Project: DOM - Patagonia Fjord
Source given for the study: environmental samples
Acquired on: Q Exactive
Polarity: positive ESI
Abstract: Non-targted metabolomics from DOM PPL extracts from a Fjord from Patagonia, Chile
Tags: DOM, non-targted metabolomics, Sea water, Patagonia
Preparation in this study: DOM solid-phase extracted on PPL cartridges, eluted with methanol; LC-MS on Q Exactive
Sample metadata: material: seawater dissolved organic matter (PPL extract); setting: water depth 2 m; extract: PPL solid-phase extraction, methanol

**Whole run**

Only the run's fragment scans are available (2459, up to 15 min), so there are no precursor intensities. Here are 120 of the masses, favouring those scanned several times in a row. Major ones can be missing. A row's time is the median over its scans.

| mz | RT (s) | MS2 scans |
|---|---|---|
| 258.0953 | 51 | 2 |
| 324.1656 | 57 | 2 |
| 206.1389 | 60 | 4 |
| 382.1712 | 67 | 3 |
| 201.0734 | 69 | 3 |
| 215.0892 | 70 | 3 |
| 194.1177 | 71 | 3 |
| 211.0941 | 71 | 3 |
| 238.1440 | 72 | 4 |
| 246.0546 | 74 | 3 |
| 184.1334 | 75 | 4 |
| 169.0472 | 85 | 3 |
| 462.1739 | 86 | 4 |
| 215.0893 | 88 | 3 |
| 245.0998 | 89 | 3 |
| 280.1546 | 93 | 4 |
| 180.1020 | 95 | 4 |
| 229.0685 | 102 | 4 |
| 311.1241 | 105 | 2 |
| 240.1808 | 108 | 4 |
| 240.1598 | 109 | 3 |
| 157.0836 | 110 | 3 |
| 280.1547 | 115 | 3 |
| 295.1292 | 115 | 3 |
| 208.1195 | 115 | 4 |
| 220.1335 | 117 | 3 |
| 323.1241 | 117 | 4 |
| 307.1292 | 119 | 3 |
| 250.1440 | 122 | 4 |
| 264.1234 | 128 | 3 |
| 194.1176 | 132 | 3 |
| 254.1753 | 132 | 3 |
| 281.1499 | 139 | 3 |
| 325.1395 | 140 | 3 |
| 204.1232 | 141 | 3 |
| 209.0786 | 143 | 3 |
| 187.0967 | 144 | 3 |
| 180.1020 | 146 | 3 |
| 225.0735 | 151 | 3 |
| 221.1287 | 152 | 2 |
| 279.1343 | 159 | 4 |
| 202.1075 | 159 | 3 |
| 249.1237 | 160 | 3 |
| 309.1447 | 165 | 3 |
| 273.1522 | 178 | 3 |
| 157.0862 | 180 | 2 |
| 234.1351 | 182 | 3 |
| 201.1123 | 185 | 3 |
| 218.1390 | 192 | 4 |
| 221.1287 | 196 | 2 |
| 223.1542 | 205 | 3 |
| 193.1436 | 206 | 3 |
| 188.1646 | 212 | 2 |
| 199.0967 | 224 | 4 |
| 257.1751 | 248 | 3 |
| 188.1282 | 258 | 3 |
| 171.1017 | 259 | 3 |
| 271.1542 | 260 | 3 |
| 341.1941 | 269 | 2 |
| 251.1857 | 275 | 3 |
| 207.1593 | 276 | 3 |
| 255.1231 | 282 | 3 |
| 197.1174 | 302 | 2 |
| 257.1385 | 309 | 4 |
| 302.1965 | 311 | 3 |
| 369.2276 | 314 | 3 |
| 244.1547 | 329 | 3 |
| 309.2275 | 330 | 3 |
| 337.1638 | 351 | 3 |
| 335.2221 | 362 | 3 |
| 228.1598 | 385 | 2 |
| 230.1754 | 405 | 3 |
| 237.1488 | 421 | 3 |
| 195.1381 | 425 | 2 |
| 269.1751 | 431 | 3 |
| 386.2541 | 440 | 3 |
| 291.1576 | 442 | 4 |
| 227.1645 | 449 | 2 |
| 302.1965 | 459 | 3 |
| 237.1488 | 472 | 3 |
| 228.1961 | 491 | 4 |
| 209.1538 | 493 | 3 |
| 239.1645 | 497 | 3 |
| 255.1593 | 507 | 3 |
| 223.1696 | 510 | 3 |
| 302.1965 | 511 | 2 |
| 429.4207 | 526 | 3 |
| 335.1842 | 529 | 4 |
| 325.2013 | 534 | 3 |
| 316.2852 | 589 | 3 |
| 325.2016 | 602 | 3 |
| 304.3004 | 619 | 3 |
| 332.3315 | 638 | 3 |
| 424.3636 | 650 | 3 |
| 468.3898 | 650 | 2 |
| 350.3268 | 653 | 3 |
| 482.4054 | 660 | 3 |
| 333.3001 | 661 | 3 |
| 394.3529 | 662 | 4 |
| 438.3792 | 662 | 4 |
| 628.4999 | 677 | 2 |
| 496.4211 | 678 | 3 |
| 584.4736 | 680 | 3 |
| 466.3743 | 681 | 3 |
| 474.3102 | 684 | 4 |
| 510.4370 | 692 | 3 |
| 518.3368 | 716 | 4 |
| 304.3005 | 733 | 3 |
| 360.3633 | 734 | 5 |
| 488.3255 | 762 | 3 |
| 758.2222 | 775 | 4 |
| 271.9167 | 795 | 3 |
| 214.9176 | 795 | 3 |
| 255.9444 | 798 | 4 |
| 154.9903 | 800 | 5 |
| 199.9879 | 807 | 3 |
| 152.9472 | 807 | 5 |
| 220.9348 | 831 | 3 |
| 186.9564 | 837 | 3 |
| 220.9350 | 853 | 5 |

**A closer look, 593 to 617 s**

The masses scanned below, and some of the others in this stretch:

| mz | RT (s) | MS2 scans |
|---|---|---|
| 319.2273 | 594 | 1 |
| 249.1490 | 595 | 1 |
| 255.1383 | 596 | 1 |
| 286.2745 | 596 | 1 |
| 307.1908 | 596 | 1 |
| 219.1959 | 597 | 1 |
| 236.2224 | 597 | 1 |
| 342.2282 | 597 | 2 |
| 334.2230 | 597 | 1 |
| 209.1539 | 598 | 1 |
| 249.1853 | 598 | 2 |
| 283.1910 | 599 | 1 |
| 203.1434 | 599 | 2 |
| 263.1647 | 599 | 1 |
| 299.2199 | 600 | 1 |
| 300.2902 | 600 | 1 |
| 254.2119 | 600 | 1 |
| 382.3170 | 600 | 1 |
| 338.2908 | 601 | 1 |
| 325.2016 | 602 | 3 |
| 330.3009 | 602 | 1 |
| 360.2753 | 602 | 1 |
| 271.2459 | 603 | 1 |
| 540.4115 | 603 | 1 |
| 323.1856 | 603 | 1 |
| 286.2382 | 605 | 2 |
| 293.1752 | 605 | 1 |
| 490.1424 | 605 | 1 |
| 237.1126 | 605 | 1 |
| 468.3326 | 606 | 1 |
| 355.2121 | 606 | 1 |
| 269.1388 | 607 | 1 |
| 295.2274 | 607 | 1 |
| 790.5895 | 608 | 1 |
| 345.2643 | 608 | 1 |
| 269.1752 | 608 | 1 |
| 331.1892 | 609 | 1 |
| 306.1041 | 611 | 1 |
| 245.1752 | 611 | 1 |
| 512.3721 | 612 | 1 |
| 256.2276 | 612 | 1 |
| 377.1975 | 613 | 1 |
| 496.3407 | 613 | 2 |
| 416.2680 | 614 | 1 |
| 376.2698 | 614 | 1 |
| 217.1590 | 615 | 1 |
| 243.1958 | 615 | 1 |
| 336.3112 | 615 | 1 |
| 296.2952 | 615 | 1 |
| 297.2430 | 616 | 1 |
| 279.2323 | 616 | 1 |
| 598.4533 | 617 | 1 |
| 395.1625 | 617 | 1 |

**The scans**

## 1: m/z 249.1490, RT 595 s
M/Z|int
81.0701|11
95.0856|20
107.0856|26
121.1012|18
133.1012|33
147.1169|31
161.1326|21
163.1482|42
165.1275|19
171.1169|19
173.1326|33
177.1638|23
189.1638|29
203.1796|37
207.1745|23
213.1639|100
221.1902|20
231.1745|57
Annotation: The ion is C15H21O3+. Estimated probability 0.94.
Assigned peaks: 81.0701 C6H9+; 95.0856 C7H11+; 107.0856 C8H11+; 147.1169 C11H15+; 161.1326 C12H17+ loss of C3H4O3; 163.1482 C12H19+ loss of C3H2O3; 165.1275 C11H17O+ loss of C4H4O2; 171.1169 C13H15+ loss of C2H6O3; 173.1326 C13H17+ loss of C2H4O3; 177.1638 C13H21+ loss of C2O3

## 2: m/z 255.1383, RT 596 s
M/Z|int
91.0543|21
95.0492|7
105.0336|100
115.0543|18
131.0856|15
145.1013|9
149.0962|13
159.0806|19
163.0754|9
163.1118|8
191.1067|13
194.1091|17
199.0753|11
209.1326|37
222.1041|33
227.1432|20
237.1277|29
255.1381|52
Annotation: The ion is C17H19O2+. Estimated probability 1.00.
Assigned peaks: 91.0543 C7H7+; 95.0492 C6H7O+; 105.0336 C7H5O+; 115.0543 C9H7+; 131.0856 C10H11+; 145.1013 C11H13+; 149.0962 C10H13O+; 159.0806 C11H11O+ loss of C6H8O; 163.0754 C10H11O2+ loss of C7H8; 163.1118 C11H15O+ loss of C6H4O; 191.1067 C12H15O2+ loss of C5H4; 194.1091 C15H14+•; 199.0753 C13H11O2+ loss of C4H8; 209.1326 C16H17+ loss of CH2O2; 222.1041 C16H14O+•; 227.1432 C16H19O+ loss of CO; 237.1277 C17H17O+ loss of H2O; 255.1381 precursor

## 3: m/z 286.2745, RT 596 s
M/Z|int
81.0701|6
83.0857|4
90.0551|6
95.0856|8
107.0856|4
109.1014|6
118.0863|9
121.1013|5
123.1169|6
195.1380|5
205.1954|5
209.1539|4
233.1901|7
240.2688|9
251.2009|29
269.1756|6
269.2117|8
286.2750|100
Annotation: Best ion formula, uncertain: C17H36NO2+. Estimated probability 0.79.
Assigned peaks: 81.0701 C6H9+; 83.0857 C6H11+; 90.0551 C3H8NO2+; 95.0856 C7H11+; 107.0856 C8H11+; 109.1014 C8H13+; 118.0863 C5H12NO2+; 123.1169 C9H15+; 205.1954 C15H25+; 240.2688 C16H34N+ loss of CH2O2; 286.2750 precursor

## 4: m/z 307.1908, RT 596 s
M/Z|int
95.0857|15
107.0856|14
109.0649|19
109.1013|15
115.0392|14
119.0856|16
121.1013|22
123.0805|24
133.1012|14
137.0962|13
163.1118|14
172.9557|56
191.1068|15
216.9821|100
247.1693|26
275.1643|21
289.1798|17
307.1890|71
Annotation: The ion is C18H27O4+. Estimated probability 1.00.
Assigned peaks: 95.0857 C7H11+; 107.0856 C8H11+; 109.0649 C7H9O+; 109.1013 C8H13+; 115.0392 C5H7O3+; 119.0856 C9H11+; 137.0962 C9H13O+; 163.1118 C11H15O+; 191.1068 C12H15O2+; 247.1693 C16H23O2+ loss of C2H4O2; 275.1643 C17H23O3+ loss of CH4O; 289.1798 C18H25O3+ loss of H2O; 307.1890 precursor

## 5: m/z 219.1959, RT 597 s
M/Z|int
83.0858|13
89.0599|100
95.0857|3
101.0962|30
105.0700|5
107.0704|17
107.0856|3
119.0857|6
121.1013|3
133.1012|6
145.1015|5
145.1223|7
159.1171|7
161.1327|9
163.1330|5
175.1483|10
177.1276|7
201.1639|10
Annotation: [M+H]+ of C12H26O3; a weak lead is 1-[2-(2-butoxyethoxy)ethoxy]butane, CCCCOCCOCCOCCCC or something close to it. Estimated probability 0.51. Likely class: Organooxygen compounds.
Assigned peaks: 83.0858 C6H11+; 101.0962 C6H13O+; 107.0704 C4H11O3+; 145.1223 C8H17O2+ loss of C4H10O; 163.1330 C8H19O3+ loss of C4H8

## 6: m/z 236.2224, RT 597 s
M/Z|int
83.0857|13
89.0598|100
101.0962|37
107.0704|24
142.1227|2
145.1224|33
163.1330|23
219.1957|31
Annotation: Appears at about the same time as scan 5, and together they fit one molecule, C12H26O3, as [M+H]+ there and [M+NH4]+ here. [M+NH4]+ of C12H26O3, probably 1-[2-(2-butoxyethoxy)ethoxy]butane, CCCCOCCOCCOCCCC. Estimated probability 0.80. Likely class: Organooxygen compounds.
Assigned peaks: 83.0857 C6H11+; 101.0962 C6H13O+ (*CCOCCCC); 107.0704 C4H11O3+; 163.1330 C8H19O3+ (*OCCOCCOCCCC); 219.1957 C12H27O3+ loss of NH3
Possible structures for C12H26O3 [M+NH4]+ (probability): 1-[2-(2-butoxyethoxy)ethoxy]butane, CCCCOCCOCCOCCCC: 80%; none of these: 20%

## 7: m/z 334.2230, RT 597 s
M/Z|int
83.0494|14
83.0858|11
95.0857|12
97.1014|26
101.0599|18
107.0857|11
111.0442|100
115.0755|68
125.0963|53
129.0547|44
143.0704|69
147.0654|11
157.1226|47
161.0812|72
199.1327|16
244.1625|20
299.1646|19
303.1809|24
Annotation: Likely formula C16H28O6 ([M+NH4]+, ion C16H32NO6+). Estimated probability 0.97. Likely class: Fatty Acyls.
Assigned peaks: 83.0494 C5H7O+; 83.0858 C6H11+; 95.0857 C7H11+; 97.1014 C7H13+; 101.0599 C5H9O2+; 107.0857 C8H11+; 111.0442 C6H7O2+; 115.0755 C6H11O2+; 125.0963 C8H13O+; 129.0547 C6H9O3+; 143.0704 C7H11O3+; 147.0654 C6H11O4+; 157.1226 C9H17O2+; 161.0812 C7H13O4+; 199.1327 C11H19O3+; 303.1809 C15H27O6+ loss of CH5N

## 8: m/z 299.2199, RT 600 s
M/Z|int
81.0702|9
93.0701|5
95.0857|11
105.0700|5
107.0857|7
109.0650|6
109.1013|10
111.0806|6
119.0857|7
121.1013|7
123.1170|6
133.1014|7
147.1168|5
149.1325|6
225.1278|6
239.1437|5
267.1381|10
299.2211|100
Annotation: Likely formula C15H32O4 ([M+Na]+, ion C15H32NaO4+). This ion alone may not settle the call. Estimated probability 0.89.
Assigned peaks: 81.0702 C6H9+; 93.0701 C7H9+; 95.0857 C7H11+; 105.0700 C8H9+; 107.0857 C8H11+; 109.0650 C7H9O+; 109.1013 C8H13+; 111.0806 C7H11O+; 119.0857 C9H11+; 123.1170 C9H15+; 147.1168 C11H15+; 149.1325 C11H17+; 299.2211 precursor

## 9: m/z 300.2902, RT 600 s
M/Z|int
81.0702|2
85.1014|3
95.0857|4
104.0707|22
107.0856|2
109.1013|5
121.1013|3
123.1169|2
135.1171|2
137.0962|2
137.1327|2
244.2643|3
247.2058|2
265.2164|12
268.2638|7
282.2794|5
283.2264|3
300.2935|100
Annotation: Precursor loses H2O to 282.2794, CH4O to 268.2638. By mass alone: 104.0707 C4H10NO2+, 95.0857 C7H11+, 85.1014 C6H13+, 81.0702 C6H9+.

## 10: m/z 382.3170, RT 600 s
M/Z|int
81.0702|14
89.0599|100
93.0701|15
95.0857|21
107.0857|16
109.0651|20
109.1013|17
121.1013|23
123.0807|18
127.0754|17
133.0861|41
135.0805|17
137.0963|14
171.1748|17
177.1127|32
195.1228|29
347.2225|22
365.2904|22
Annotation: Likely formula C19H40O6 ([M+NH4]+, ion C19H44NO6+). Estimated probability 0.90. Likely class: Organooxygen compounds.
Assigned peaks: 81.0702 C6H9+; 89.0599 C4H9O2+; 93.0701 C7H9+; 95.0857 C7H11+; 107.0857 C8H11+; 109.0651 C7H9O+; 109.1013 C8H13+; 127.0754 C7H11O2+; 137.0963 C9H13O+; 171.1748 C11H23O+; 177.1127 C8H17O4+; 195.1228 C8H19O5+; 365.2904 C19H41O6+ loss of NH3
Possible structures for C19H40O6 [M+NH4]+ (probability): 3,6,9,12,15-Pentaoxatetracosan-1-ol, CCCCCCCCCOCCOCCOCCOCCOCCO: 31%; none of these: 69%

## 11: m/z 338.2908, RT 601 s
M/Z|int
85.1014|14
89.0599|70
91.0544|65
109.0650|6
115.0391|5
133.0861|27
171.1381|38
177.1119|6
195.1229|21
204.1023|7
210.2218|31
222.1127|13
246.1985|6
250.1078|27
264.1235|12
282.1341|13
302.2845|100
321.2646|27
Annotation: The ion is C17H40NO5+. Estimated probability 0.99. Likely class: Organooxygen compounds.
Assigned peaks: 85.1014 C6H13+; 91.0544 C7H7+; 109.0650 C7H9O+; 115.0391 C5H7O3+; 171.1381 C10H19O2+; 195.1229 C8H19O5+; 210.2218 C14H28N+; 321.2646 C17H37O5+ loss of NH3

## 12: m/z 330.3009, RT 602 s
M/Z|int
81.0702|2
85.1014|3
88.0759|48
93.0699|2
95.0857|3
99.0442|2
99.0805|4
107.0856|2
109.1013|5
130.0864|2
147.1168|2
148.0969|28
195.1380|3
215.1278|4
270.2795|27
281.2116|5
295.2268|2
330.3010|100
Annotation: The ion is C19H40NO3+. Estimated probability 0.99.
Assigned peaks: 81.0702 C6H9+; 85.1014 C6H13+; 88.0759 C4H10NO+; 93.0699 C7H9+; 95.0857 C7H11+; 99.0442 C5H7O2+; 99.0805 C6H11O+; 107.0856 C8H11+; 109.1013 C8H13+; 130.0864 C6H12NO2+; 147.1168 C11H15+; 148.0969 C6H14NO3+; 270.2795 C17H36NO+ loss of C2H4O2; 330.3010 precursor

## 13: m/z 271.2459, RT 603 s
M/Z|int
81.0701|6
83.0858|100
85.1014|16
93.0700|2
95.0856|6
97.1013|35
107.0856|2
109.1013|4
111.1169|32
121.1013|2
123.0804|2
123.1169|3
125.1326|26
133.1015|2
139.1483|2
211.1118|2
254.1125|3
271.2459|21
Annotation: Likely formula C17H34S ([M+H]+, ion C17H35S+). Estimated probability 0.73.
Assigned peaks: 81.0701 C6H9+; 83.0858 C6H11+; 85.1014 C6H13+; 95.0856 C7H11+; 97.1013 C7H13+; 109.1013 C8H13+; 111.1169 C8H15+; 125.1326 C9H17+; 271.2459 precursor

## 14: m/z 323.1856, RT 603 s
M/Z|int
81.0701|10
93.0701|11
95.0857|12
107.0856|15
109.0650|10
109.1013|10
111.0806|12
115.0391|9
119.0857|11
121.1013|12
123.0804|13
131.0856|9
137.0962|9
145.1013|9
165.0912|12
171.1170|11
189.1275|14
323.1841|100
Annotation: Best ion formula, uncertain: C18H27O5+. Estimated probability 0.82.
Assigned peaks: 81.0701 C6H9+; 93.0701 C7H9+; 95.0857 C7H11+; 107.0856 C8H11+; 109.0650 C7H9O+; 109.1013 C8H13+; 111.0806 C7H11O+; 115.0391 C5H7O3+; 119.0857 C9H11+; 131.0856 C10H11+; 137.0962 C9H13O+; 145.1013 C11H13+; 165.0912 C10H13O2+; 171.1170 C13H15+; 189.1275 C13H17O+; 323.1841 precursor

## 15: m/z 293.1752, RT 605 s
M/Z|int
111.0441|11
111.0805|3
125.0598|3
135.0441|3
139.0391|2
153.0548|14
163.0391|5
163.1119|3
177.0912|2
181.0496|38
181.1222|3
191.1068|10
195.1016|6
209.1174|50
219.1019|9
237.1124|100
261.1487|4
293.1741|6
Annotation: Likely formula C17H24O4 ([M+H]+, ion C17H25O4+). Estimated probability 0.83.
Assigned peaks: 111.0441 C6H7O2+; 153.0548 C8H9O3+; 163.0391 C9H7O3+; 181.0496 C9H9O4+; 191.1068 C12H15O2+; 195.1016 C11H15O3+ loss of C6H10O; 209.1174 C12H17O3+ loss of C5H8O; 219.1019 C13H15O3+ loss of C4H10O; 237.1124 C13H17O4+ loss of C4H8; 261.1487 C16H21O3+ loss of CH4O; 293.1741 precursor

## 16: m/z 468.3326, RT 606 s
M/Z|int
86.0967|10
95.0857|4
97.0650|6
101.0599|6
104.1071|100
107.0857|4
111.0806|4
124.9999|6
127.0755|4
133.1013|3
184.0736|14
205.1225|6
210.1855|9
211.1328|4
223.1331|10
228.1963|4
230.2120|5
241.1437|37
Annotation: Best ion formula, uncertain: C26H46NO6+. The call may need more than this one scan. Estimated probability 0.66.
Assigned peaks: 97.0650 C6H9O+; 101.0599 C5H9O2+; 111.0806 C7H11O+; 127.0755 C7H11O2+; 205.1225 C13H17O2+; 210.1855 C13H24NO+; 211.1328 C12H19O3+; 223.1331 C13H19O3+; 230.2120 C13H28NO2+; 241.1437 C13H21O4+

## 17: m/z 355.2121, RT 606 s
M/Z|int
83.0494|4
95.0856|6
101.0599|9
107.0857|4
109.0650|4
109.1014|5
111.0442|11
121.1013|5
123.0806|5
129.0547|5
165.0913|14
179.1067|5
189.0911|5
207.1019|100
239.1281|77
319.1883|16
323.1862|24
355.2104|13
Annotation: Best ion formula, uncertain: C19H31O6+. Estimated probability 0.64.
Assigned peaks: 95.0856 C7H11+; 101.0599 C5H9O2+; 107.0857 C8H11+; 109.1014 C8H13+; 111.0442 C6H7O2+; 129.0547 C6H9O3+; 165.0913 C10H13O2+; 179.1067 C11H15O2+; 189.0911 C12H13O2+; 207.1019 C12H15O3+; 239.1281 C13H19O4+; 323.1862 C18H27O5+ loss of CH4O; 355.2104 precursor
Possible structures for C19H30O6 [M+H]+ (probability): CCC1OC2CCC(CC(=O)OC)OC2C2OC3(CCCCC3)OC12: 11%; none of these: 89%

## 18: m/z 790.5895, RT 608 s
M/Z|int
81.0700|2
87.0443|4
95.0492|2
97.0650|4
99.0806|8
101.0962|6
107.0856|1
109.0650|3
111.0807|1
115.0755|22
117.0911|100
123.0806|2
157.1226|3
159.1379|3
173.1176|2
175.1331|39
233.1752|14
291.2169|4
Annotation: [M+NH4]+ of C39H80O14, probably CC(O)COC(C)COC(C)COC(C)COC(C)COC(C)COC(C)COC(C)COC(C)COC(C)COC(C)COC(C)COC(C)CO. Estimated probability 0.76. Likely class: Organooxygen compounds.
Assigned peaks: 99.0806 C6H11O+; 101.0962 C6H13O+; 115.0755 C6H11O2+; 117.0911 C6H13O2+; 175.1331 C9H19O3+; 233.1752 C12H25O4+
Possible structures for C39H80O14 [M+NH4]+ (probability): CC(O)COC(C)COC(C)COC(C)COC(C)COC(C)COC(C)COC(C)COC(C)COC(C)COC(C)COC(C)COC(C)CO: 76%; none of these: 24%

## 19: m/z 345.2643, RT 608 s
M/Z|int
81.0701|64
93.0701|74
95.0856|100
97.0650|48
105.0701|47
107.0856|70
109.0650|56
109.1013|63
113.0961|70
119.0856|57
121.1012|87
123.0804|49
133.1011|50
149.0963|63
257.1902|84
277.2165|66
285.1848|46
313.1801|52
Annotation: Tentatively the lipid FA 18:1;O3 methyl ester (C19H36O5, [M+H]+). Estimated probability 0.51.
Assigned peaks: 81.0701 C6H9+; 93.0701 C7H9+; 95.0856 C7H11+; 97.0650 C6H9O+; 105.0701 C8H9+; 107.0856 C8H11+; 109.0650 C7H9O+; 109.1013 C8H13+; 113.0961 C7H13O+; 119.0856 C9H11+; 149.0963 C10H13O+; 257.1902 C18H25O+; 277.2165 C18H29O2+

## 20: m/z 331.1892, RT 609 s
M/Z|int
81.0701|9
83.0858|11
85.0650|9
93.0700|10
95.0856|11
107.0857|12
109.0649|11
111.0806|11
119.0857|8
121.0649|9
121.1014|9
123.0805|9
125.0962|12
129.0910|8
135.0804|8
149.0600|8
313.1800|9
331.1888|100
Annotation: Best ion formula, uncertain: C18H28NaO4+. This ion alone may not settle the call. Estimated probability 0.84.
Assigned peaks: 81.0701 C6H9+; 83.0858 C6H11+; 85.0650 C5H9O+; 93.0700 C7H9+; 95.0856 C7H11+; 107.0857 C8H11+; 109.0649 C7H9O+; 111.0806 C7H11O+; 119.0857 C9H11+; 121.0649 C8H9O+; 125.0962 C8H13O+; 129.0910 C7H13O2+; 149.0600 C9H9O2+; 331.1888 precursor

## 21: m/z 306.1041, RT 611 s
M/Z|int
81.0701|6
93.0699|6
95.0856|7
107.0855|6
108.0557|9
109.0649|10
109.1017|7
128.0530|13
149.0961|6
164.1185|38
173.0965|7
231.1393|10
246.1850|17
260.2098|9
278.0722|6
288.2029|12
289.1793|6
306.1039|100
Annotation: [M+H]+ of C11H20N3O3PS; probably CCN(CC)c1nc(C)cc(OP(=S)(OC)OC)n1 or a near isomer. Estimated probability 0.87.
Assigned peaks: 81.0701 C6H9+; 93.0699 C7H9+; 95.0856 C7H11+; 107.0855 C8H11+; 108.0557 C5H6N3+; 109.1017 C8H13+; 128.0530 C6H10NS+; 164.1185 C9H14N3+; 278.0722 C9H17N3O3PS+ loss of C2H4; 306.1039 precursor
Possible structures for C11H20N3O3PS [M+H]+ (probability): CCN(CC)c1nc(C)cc(OP(=S)(OC)OC)n1: 39%; none of these: 61%

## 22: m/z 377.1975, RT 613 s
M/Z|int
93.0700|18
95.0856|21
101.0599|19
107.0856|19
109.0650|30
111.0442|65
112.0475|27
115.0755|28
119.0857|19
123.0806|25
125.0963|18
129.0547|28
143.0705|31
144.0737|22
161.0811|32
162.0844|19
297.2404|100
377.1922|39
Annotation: Precursor loses SO3 to 297.2404. By mass alone: 161.0811 C7H13O4+, 143.0705 C7H11O3+, 129.0547 C6H9O3+, 125.0963 C8H13O+, 119.0857 C9H11+, 115.0755 C6H11O2+, 111.0442 C6H7O2+, 109.0650 C7H9O+, 107.0856 C8H11+, 101.0599 C5H9O2+, 95.0856 C7H11+, 93.0700 C7H9+.

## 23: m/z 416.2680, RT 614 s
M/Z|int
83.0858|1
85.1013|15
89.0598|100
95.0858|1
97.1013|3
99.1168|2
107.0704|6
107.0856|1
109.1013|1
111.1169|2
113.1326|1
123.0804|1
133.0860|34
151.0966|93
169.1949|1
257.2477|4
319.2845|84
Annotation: [M+NH4]+ of C18H38O7S; probably 2-[2-(2-dodecoxyethoxy)ethoxy]ethyl hydrogen sulfate, CCCCCCCCCCCCOCCOCCOCCOS(=O)(=O)O or a near isomer. Estimated probability 0.70. Likely class: Organic sulfuric acids and derivatives.
Assigned peaks: 85.1013 C6H13+; 89.0598 C4H9O2+; 107.0704 C4H11O3+; 151.0966 C6H15O4+; 257.2477 C16H33O2+; 319.2845 C18H39O4+ loss of H3NO3S

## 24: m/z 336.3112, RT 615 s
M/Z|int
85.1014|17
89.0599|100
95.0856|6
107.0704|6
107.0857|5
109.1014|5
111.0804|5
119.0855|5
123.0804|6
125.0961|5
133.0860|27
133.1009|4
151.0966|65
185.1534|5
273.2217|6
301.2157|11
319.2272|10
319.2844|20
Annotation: [M+NH4]+ of C18H38O4; a weak lead is Triethylene Glycol Monododecyl Ether, CCCCCCCCCCCCOCCOCCOCCO or something close to it. Estimated probability 0.68. Likely class: Organooxygen compounds.
Assigned peaks: 85.1014 C6H13+; 95.0856 C7H11+; 107.0704 C4H11O3+; 107.0857 C8H11+; 109.1014 C8H13+; 111.0804 C7H11O+; 119.0855 C9H11+; 125.0961 C8H13O+; 151.0966 C6H15O4+; 319.2844 C18H39O4+ loss of NH3

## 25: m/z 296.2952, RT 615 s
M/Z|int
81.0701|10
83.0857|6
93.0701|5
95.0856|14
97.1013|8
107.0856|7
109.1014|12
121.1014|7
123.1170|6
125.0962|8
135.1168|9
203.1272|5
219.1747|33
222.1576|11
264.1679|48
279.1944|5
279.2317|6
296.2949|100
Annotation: Best ion formula, uncertain: C19H38NO+. This scan alone may not settle the call.

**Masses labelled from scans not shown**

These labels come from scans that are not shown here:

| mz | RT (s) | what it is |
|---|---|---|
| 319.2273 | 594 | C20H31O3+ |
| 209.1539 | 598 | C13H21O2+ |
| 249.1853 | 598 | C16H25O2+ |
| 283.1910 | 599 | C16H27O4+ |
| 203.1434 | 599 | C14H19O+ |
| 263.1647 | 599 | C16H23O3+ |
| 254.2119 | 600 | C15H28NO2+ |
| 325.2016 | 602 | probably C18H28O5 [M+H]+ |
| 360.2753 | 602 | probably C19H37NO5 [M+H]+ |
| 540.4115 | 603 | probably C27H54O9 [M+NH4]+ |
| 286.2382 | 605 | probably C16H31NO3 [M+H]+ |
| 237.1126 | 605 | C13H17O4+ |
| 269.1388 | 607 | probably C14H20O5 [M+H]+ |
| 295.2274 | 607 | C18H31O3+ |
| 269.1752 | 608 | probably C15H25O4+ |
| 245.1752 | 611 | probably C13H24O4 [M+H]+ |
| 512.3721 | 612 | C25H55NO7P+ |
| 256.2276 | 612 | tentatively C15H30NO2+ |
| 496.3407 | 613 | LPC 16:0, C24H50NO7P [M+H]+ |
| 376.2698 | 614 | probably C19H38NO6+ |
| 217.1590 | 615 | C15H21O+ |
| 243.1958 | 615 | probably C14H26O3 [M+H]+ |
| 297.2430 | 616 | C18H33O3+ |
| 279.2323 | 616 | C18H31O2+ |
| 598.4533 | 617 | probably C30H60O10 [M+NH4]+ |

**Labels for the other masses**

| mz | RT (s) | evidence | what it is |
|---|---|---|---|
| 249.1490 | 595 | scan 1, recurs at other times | C15H21O3+ (perhaps background, or a peak's tail) |
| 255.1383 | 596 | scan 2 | C17H19O2+ |
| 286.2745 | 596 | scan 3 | tentatively C17H36NO2+ |
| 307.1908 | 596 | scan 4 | C18H27O4+ |
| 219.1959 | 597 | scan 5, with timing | probably [M+H]+ of the molecule that gives 236.2224 (likely 1-[2-(2-butoxyethoxy)ethoxy]butane), usually a lab contaminant |
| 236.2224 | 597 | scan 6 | likely 1-[2-(2-butoxyethoxy)ethoxy]butane, C12H26O3 [M+NH4]+, usually a lab contaminant |
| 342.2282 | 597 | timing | probably [M+NH4]+ of the molecule that gives 325.2016 (C18H28O5) |
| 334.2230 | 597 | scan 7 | probably C16H28O6 [M+NH4]+ |
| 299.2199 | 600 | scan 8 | probably C15H32O4 [M+Na]+ |
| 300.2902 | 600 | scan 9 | unknown |
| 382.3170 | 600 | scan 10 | probably C19H40O6 [M+NH4]+ |
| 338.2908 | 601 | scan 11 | C17H40NO5+ |
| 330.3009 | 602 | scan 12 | C19H40NO3+ |
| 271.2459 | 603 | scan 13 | probably C17H34S [M+H]+ |
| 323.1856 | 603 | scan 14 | tentatively C18H27O5+ |
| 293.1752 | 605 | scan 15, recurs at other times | probably C17H24O4 [M+H]+ (perhaps background, or a peak's tail) |
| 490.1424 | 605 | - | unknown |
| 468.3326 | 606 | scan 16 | tentatively C26H46NO6+ |
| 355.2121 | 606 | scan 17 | tentatively C19H31O6+ |
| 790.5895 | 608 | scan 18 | likely CC(O)COC(C)COC(C)COC(C)COC(C)COC(C)COC(C)COC(C)COC(C)COC(C)COC(C)COC(C)COC(C)CO, C39H80O14 [M+NH4]+, usually a lab contaminant |
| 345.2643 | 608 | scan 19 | tentatively FA 18:1;O3 methyl ester, C19H36O5 [M+H]+ |
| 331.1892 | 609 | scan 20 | tentatively C18H28NaO4+ |
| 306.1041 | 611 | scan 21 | likely CCN(CC)c1nc(C)cc(OP(=S)(OC)OC)n1 or an isomer, C11H20N3O3PS [M+H]+ |
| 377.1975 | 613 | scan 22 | unknown |
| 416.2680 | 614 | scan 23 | likely 2-[2-(2-dodecoxyethoxy)ethoxy]ethyl hydrogen sulfate or an isomer, C18H38O7S [M+NH4]+, usually a lab contaminant |
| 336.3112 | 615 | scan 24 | tentatively Triethylene Glycol Monododecyl Ether or an isomer, C18H38O4 [M+NH4]+, usually a lab contaminant |
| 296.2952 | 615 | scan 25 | tentatively C19H38NO+ |
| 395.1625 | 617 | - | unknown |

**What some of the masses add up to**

- At 597 s, 2 masses probably come from one molecule, likely 1-[2-(2-butoxyethoxy)ethoxy]butane (C12H26O3), usually a lab contaminant: 236.2224 [M+NH4]+ and 219.1959 [M+H]+.
- At 602 s, 2 masses probably come from one molecule, C18H28O5: 325.2016 [M+H]+ and 342.2282 [M+NH4]+.